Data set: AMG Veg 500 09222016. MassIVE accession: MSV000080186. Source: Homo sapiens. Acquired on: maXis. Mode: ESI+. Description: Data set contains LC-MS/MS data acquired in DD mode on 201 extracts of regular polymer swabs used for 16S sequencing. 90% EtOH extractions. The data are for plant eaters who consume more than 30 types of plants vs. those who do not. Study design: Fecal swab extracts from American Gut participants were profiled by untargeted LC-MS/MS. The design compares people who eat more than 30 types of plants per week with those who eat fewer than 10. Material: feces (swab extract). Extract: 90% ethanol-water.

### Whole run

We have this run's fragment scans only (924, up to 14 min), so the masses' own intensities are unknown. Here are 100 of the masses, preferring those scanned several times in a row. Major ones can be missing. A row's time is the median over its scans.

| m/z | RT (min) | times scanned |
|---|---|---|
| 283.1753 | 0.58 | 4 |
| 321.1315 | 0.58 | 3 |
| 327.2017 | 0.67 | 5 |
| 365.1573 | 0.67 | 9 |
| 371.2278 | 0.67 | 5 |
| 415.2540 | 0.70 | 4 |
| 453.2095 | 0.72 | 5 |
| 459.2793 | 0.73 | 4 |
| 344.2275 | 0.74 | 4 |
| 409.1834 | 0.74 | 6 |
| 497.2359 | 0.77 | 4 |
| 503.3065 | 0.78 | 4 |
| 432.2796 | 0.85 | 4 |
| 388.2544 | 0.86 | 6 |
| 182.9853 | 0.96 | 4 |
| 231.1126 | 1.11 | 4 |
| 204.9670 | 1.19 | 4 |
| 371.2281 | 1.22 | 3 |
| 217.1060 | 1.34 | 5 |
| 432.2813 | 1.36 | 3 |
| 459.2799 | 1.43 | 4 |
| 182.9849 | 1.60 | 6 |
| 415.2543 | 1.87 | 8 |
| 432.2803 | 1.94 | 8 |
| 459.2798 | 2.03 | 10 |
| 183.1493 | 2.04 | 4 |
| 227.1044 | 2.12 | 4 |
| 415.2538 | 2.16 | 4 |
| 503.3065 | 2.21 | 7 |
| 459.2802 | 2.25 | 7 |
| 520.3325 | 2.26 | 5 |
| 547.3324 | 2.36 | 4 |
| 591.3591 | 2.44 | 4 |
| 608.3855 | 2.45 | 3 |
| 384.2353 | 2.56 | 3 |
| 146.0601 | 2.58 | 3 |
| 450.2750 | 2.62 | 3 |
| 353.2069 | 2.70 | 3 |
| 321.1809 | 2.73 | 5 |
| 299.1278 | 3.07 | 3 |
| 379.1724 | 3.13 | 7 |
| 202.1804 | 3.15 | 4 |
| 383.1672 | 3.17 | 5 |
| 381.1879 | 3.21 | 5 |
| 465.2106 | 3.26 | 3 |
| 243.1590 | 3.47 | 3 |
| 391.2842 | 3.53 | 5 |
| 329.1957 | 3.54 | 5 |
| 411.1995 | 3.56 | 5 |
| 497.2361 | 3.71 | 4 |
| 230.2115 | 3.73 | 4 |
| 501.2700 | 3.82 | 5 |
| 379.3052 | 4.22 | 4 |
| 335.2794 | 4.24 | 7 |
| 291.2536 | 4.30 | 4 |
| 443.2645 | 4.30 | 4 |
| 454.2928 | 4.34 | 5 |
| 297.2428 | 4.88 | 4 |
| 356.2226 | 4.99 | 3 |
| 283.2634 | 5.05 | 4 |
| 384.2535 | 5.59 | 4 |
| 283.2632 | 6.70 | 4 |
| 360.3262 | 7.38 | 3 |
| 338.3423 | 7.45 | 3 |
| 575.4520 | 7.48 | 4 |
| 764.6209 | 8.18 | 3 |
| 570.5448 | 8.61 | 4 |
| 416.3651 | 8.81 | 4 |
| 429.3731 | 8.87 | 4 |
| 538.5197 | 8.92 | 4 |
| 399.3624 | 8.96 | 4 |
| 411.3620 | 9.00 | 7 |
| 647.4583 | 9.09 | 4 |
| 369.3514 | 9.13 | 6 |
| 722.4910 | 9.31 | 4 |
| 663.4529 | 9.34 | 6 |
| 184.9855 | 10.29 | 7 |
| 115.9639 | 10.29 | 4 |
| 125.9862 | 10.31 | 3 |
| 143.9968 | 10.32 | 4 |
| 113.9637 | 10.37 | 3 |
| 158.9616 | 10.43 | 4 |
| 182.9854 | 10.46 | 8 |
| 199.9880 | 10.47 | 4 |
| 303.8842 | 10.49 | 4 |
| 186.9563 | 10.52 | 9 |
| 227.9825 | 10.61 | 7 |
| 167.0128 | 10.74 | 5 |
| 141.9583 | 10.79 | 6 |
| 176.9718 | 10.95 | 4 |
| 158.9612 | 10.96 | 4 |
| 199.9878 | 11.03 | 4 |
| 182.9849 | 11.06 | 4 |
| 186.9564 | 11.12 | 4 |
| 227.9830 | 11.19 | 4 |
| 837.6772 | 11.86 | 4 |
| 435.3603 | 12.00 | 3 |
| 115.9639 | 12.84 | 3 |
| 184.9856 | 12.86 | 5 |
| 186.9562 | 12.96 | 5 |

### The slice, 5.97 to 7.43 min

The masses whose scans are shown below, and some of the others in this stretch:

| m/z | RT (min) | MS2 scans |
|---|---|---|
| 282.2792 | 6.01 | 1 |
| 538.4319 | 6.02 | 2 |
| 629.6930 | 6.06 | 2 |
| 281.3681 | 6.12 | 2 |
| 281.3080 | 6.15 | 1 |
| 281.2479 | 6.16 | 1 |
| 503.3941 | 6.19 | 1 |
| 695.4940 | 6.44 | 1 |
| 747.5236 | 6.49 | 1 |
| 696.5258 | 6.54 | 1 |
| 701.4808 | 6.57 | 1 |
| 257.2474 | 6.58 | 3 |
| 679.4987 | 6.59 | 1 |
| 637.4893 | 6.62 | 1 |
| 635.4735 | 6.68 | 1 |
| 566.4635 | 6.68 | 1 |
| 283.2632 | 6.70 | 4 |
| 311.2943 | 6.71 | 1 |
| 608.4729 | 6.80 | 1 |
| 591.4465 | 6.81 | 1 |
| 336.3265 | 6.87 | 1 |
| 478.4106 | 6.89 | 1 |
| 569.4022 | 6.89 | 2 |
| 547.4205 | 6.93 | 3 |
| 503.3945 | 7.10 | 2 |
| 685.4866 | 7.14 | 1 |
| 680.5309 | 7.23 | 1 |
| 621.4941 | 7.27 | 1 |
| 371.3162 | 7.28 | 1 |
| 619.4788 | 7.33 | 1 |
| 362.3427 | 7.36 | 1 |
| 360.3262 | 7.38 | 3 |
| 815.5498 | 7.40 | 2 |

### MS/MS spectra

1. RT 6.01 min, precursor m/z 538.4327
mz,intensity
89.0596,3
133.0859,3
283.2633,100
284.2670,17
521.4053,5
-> [M+NH4]+ of C28H56O8; probably CCCCCCCCCCCCCCCC(=O)OCCOCCOCCOCCOCCOCCO or a near isomer.
Annotated peaks:
- 283.2633 C18H35O2+
- 521.4053 C28H57O8+ loss of NH3

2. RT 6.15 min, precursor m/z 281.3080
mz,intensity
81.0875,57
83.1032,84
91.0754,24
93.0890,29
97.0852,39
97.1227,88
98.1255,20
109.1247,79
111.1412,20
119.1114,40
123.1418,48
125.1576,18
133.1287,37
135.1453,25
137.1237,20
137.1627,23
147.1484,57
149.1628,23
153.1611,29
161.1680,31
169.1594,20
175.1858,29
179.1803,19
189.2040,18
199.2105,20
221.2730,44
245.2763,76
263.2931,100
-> Formula: undetermined. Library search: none.

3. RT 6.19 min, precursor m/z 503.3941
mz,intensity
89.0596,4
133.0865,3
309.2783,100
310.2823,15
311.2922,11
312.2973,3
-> Likely formula C28H54O7 ([M+H]+, ion C28H55O7+).
Annotated peaks:
- 309.2783 C20H37O2+
- 311.2922 C20H39O2+

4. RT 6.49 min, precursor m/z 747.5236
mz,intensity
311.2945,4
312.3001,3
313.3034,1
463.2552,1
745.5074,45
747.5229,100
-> Tentative composition C38H76NaO12+.

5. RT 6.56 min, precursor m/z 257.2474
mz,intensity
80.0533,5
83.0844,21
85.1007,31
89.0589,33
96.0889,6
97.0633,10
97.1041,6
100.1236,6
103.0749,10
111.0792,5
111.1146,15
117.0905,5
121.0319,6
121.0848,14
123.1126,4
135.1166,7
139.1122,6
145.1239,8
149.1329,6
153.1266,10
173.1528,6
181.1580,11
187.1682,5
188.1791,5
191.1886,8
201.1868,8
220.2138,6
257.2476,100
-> Composition C16H33O2+; not identified further.

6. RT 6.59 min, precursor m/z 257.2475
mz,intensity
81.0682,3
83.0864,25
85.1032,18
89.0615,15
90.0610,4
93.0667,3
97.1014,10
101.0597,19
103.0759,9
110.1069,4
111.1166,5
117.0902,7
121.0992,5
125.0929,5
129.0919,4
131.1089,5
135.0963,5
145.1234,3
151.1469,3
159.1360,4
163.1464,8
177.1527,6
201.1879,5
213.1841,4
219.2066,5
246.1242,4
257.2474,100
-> Likely formula C16H32O2 ([M+H]+, ion C16H33O2+).

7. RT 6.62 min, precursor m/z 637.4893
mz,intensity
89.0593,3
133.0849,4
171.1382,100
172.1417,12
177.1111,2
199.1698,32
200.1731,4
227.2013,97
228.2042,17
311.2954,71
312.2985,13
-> Tentatively CCCCCCCCCCCCCCCCCC(=O)OCCOCCOCCOCCOCCOCCOCCOCCO or a related isomer (C34H68O10, [M+H]+). Likely class: Fatty Acyls.
Candidates for C34H68O10 [M+H]+, with the chance of each:
- CCCCCCCCCCCCCCCCCC(=O)OCCOCCOCCOCCOCCOCCOCCOCCO 0.40
- CCCCCCCCCCCC(=O)OCCOCCOCCOCCOCCOCCOCCOCCOCCCCCC 0.07
- CC(C)CCCCCCCCCCCCCCC(=O)OCCOCCOCCOCCOCCOCCOCCOCCO 0.03
- something else 0.50
Annotated peaks:
- 171.1382 C10H19O2+
- 199.1698 C12H23O2+
- 227.2013 C14H27O2+
- 311.2954 C20H39O2+

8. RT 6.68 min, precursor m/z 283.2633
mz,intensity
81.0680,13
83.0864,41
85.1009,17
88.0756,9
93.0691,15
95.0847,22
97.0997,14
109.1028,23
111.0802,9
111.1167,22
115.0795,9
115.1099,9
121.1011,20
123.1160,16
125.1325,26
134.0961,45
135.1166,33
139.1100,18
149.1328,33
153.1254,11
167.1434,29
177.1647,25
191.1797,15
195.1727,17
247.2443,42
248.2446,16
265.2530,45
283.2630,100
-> Composition C18H35O2+; not identified further. Possibly formed in the source.
Annotated peaks:
- 83.0864 C6H11+
- 85.1009 C6H13+
- 93.0691 C7H9+
- 95.0847 C7H11+
- 111.0802 C7H11O+
- 111.1167 C8H15+
- 121.1011 C9H13+
- 123.1160 C9H15+
- 125.1325 C9H17+
- 135.1166 C10H15+
- 149.1328 C11H17+
- 167.1434 C11H19O+
- 265.2530 C18H33O+ loss of H2O
- 283.2630 precursor

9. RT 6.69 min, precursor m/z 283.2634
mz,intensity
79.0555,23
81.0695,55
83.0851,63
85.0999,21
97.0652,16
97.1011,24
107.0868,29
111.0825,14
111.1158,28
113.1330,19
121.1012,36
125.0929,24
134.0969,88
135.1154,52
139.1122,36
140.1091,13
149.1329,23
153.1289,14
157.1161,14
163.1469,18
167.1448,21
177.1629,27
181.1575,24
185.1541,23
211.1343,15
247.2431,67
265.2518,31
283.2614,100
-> Composition C18H35O2+; not identified further. Possibly formed in the source.
Annotated peaks:
- 81.0695 C6H9+
- 83.0851 C6H11+
- 97.0652 C6H9O+
- 97.1011 C7H13+
- 111.1158 C8H15+
- 113.1330 C8H17+
- 121.1012 C9H13+
- 139.1122 C9H15O+
- 149.1329 C11H17+
- 181.1575 C12H21O+
- 185.1541 C11H21O2+ loss of C7H14
- 247.2431 C18H31+ loss of 2 H2O
- 265.2518 C18H33O+ loss of H2O
- 283.2614 precursor

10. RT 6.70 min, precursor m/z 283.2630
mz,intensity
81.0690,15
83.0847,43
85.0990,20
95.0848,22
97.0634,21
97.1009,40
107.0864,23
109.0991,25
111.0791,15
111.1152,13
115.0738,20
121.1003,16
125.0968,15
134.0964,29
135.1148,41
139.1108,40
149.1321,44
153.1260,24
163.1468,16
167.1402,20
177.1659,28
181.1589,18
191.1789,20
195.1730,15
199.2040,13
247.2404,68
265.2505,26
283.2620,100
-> Composition C18H35O2+; not identified further. This scan alone may not settle the call.

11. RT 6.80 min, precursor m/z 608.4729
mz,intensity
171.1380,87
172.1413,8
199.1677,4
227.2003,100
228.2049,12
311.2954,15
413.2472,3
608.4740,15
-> Tentatively CCCCCCCCCCCC(=O)OCCOCCOCCOCCOCCOCCOC(=O)CCCCCCC or a related isomer (C32H62O9, [M+NH4]+).
Candidates for C32H62O9 [M+NH4]+, with the chance of each:
- CCCCCCCCCCCC(=O)OCCOCCOCCOCCOCCOCCOC(=O)CCCCCCC 0.44
- CCCCCCCCCCCC(=O)OCCOCCOCCOCCOCCOCCOC(=O)C(CC)CCCC 0.04
- something else 0.52
Annotated peaks:
- 171.1380 C10H19O2+
- 199.1677 C12H23O2+
- 227.2003 C14H27O2+
- 311.2954 C20H39O2+
- 608.4740 precursor

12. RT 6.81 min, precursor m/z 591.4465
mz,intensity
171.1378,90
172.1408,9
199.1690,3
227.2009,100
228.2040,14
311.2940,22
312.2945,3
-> Comes out with scan 11, and the two masses fit one molecule, C32H62O9, as [M+NH4]+ there and [M+H]+ here. [M+H]+ of C32H62O9; probably CCCCCCCCCCCC(=O)OCCOCCOCCOCCOCCOCCOC(=O)CCCCCCC or a near isomer.
Annotated peaks:
- 171.1378 C10H19O2+
- 227.2009 C14H27O2+
- 311.2940 C20H39O2+

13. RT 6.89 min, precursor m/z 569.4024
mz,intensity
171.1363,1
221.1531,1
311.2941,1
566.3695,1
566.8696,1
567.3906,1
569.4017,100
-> Composition C30H58NaO8+; not identified further. This ion alone may not settle the call.

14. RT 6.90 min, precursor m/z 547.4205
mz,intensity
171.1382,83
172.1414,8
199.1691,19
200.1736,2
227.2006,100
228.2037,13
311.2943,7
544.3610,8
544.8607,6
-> Tentatively CCCCCCCCCCCC(=O)OCCOCCOCCOCCOCCOC(=O)CCCCCCC or a related isomer (C30H58O8, [M+H]+).
Annotated peaks:
- 171.1382 C10H19O2+
- 199.1691 C12H23O2+
- 227.2006 C14H27O2+
- 311.2943 C20H39O2+

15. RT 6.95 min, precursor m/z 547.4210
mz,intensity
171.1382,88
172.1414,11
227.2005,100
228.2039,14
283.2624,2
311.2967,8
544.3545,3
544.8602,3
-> Tentatively CCCCCCCCCCCC(=O)OCCOCCOCCOCCOCCOC(=O)CCCCCCC or a related isomer (C30H58O8, [M+H]+).
Annotated peaks:
- 171.1382 C10H19O2+
- 227.2005 C14H27O2+

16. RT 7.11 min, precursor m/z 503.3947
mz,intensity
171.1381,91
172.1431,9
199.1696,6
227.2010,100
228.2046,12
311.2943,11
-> Tentatively CCCCCCCCCCCC(=O)OCCOCCOCCOCCOC(=O)CCCCCCC or a related isomer (C28H54O7, [M+H]+).
Annotated peaks:
- 171.1381 C10H19O2+
- 199.1696 C12H23O2+
- 227.2010 C14H27O2+
- 311.2943 C20H39O2+

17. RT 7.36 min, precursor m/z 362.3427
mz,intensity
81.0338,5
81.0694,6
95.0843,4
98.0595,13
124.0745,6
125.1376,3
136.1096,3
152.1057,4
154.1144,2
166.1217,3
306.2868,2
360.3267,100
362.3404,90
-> Ranked ion formulas (unconfirmed): C24H44NO+, score 0.81. The first would be C24H43NO as [M+H]+. Under C24H44NO+: fragments: 124.0745 C7H10NO+, 98.0595 C5H8NO+, 81.0694 C6H9+, 81.0338 C5H5O+. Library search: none.

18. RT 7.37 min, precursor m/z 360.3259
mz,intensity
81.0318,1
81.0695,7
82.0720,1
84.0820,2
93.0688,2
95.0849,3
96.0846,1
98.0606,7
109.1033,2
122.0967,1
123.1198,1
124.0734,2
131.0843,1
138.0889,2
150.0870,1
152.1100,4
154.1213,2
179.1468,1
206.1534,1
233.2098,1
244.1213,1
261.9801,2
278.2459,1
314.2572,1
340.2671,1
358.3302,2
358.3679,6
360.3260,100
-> Low-mass fragments fit 122.0967 C8H12N+, 98.0606 C5H8NO+, 95.0849 C7H11+, 93.0688 C7H9+, 81.0695 C6H9+. Formula: undetermined. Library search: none.

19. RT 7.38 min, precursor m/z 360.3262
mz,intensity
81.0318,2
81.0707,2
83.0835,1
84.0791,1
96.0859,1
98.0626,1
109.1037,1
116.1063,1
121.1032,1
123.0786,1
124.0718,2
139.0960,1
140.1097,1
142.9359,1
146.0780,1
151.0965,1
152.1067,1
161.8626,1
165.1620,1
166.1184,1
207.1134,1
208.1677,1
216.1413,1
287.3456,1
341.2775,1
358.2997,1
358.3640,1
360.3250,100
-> Tentative composition C22H43NNaO+. This ion alone may not settle the call.

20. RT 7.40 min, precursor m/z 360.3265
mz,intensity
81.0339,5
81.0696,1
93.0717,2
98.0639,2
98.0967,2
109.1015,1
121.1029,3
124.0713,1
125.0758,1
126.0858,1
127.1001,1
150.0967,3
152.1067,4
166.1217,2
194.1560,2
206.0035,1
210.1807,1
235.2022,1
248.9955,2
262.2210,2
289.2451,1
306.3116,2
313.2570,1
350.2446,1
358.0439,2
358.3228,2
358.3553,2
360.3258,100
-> Tentative composition C24H42NO+.

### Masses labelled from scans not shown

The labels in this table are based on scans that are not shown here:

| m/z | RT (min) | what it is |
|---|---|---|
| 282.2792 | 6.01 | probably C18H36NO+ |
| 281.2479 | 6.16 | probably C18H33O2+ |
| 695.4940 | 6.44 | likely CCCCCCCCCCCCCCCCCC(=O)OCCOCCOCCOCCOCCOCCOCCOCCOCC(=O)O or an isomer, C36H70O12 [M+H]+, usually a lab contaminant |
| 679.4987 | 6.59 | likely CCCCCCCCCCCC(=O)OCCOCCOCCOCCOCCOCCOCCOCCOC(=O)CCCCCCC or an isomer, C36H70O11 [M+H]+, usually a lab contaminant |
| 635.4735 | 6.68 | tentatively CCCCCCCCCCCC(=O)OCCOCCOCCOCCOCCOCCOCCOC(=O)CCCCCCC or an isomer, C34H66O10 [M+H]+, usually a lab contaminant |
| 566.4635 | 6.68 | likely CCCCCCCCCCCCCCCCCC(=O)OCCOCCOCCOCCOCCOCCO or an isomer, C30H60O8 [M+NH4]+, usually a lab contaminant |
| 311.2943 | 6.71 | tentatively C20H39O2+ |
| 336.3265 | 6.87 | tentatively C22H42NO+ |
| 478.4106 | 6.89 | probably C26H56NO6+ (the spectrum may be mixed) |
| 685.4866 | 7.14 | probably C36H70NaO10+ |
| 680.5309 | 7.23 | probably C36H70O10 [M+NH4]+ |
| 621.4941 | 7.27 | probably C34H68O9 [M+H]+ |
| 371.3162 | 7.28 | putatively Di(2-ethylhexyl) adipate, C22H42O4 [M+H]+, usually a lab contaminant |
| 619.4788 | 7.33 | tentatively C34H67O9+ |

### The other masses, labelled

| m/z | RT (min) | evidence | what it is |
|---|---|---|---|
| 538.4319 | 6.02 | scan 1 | likely CCCCCCCCCCCCCCCC(=O)OCCOCCOCCOCCOCCOCCO or an isomer, C28H56O8 [M+NH4]+, usually a lab contaminant |
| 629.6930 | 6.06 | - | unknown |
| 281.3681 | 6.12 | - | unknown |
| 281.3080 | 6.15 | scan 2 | unknown |
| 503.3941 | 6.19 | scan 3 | probably C28H54O7 [M+H]+ |
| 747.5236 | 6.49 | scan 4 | tentatively C38H76NaO12+ |
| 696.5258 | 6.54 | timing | probably [M+NH4]+ of the molecule that gives 679.4987 (C36H70O11), usually a lab contaminant |
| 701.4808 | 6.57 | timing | probably [M+Na]+ of the molecule that gives 679.4987 (C36H70O11), usually a lab contaminant |
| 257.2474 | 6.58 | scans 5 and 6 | probably C16H32O2 [M+H]+ |
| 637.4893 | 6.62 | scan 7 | tentatively CCCCCCCCCCCCCCCCCC(=O)OCCOCCOCCOCCOCCOCCOCCOCCO or an isomer, C34H68O10 [M+H]+, usually a lab contaminant |
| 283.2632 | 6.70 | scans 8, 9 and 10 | C18H35O2+ |
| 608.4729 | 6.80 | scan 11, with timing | probably [M+NH4]+ of the molecule that gives 591.4465 (C32H62O9), usually a lab contaminant |
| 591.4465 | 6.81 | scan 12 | likely CCCCCCCCCCCC(=O)OCCOCCOCCOCCOCCOCCOC(=O)CCCCCCC or an isomer, C32H62O9 [M+H]+, usually a lab contaminant |
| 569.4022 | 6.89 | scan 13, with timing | probably [M+Na]+ of the molecule that gives 547.4205 (tentatively CCCCCCCCCCCC(=O)OCCOCCOCCOCCOCCOC(=O)CCCCCCC or an isomer), usually a lab contaminant |
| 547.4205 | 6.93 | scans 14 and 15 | tentatively CCCCCCCCCCCC(=O)OCCOCCOCCOCCOCCOC(=O)CCCCCCC or an isomer, C30H58O8 [M+H]+, usually a lab contaminant |
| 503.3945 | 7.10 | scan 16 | tentatively CCCCCCCCCCCC(=O)OCCOCCOCCOCCOC(=O)CCCCCCC or an isomer, C28H54O7 [M+H]+, usually a lab contaminant |
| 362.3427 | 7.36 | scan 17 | unknown |
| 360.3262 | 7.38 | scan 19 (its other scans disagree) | tentatively C22H43NNaO+ |
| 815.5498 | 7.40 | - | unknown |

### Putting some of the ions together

- At 6.59 min, 3 masses probably come from one molecule, likely CCCCCCCCCCCC(=O)OCCOCCOCCOCCOCCOCCOCCOCCOC(=O)CCCCCCC or an isomer (C36H70O11), usually a lab contaminant: 679.4987 [M+H]+, 701.4808 [M+Na]+ and 696.5258 [M+NH4]+.
- At 6.81 min, 2 masses probably come from one molecule, likely CCCCCCCCCCCC(=O)OCCOCCOCCOCCOCCOCCOC(=O)CCCCCCC or an isomer (C32H62O9), usually a lab contaminant: 591.4465 [M+H]+ and 608.4729 [M+NH4]+.
- At 6.93 min, 2 masses probably come from one molecule, tentatively CCCCCCCCCCCC(=O)OCCOCCOCCOCCOCCOC(=O)CCCCCCC or an isomer (C30H58O8), usually a lab contaminant: 547.4205 [M+H]+ and 569.4022 [M+Na]+.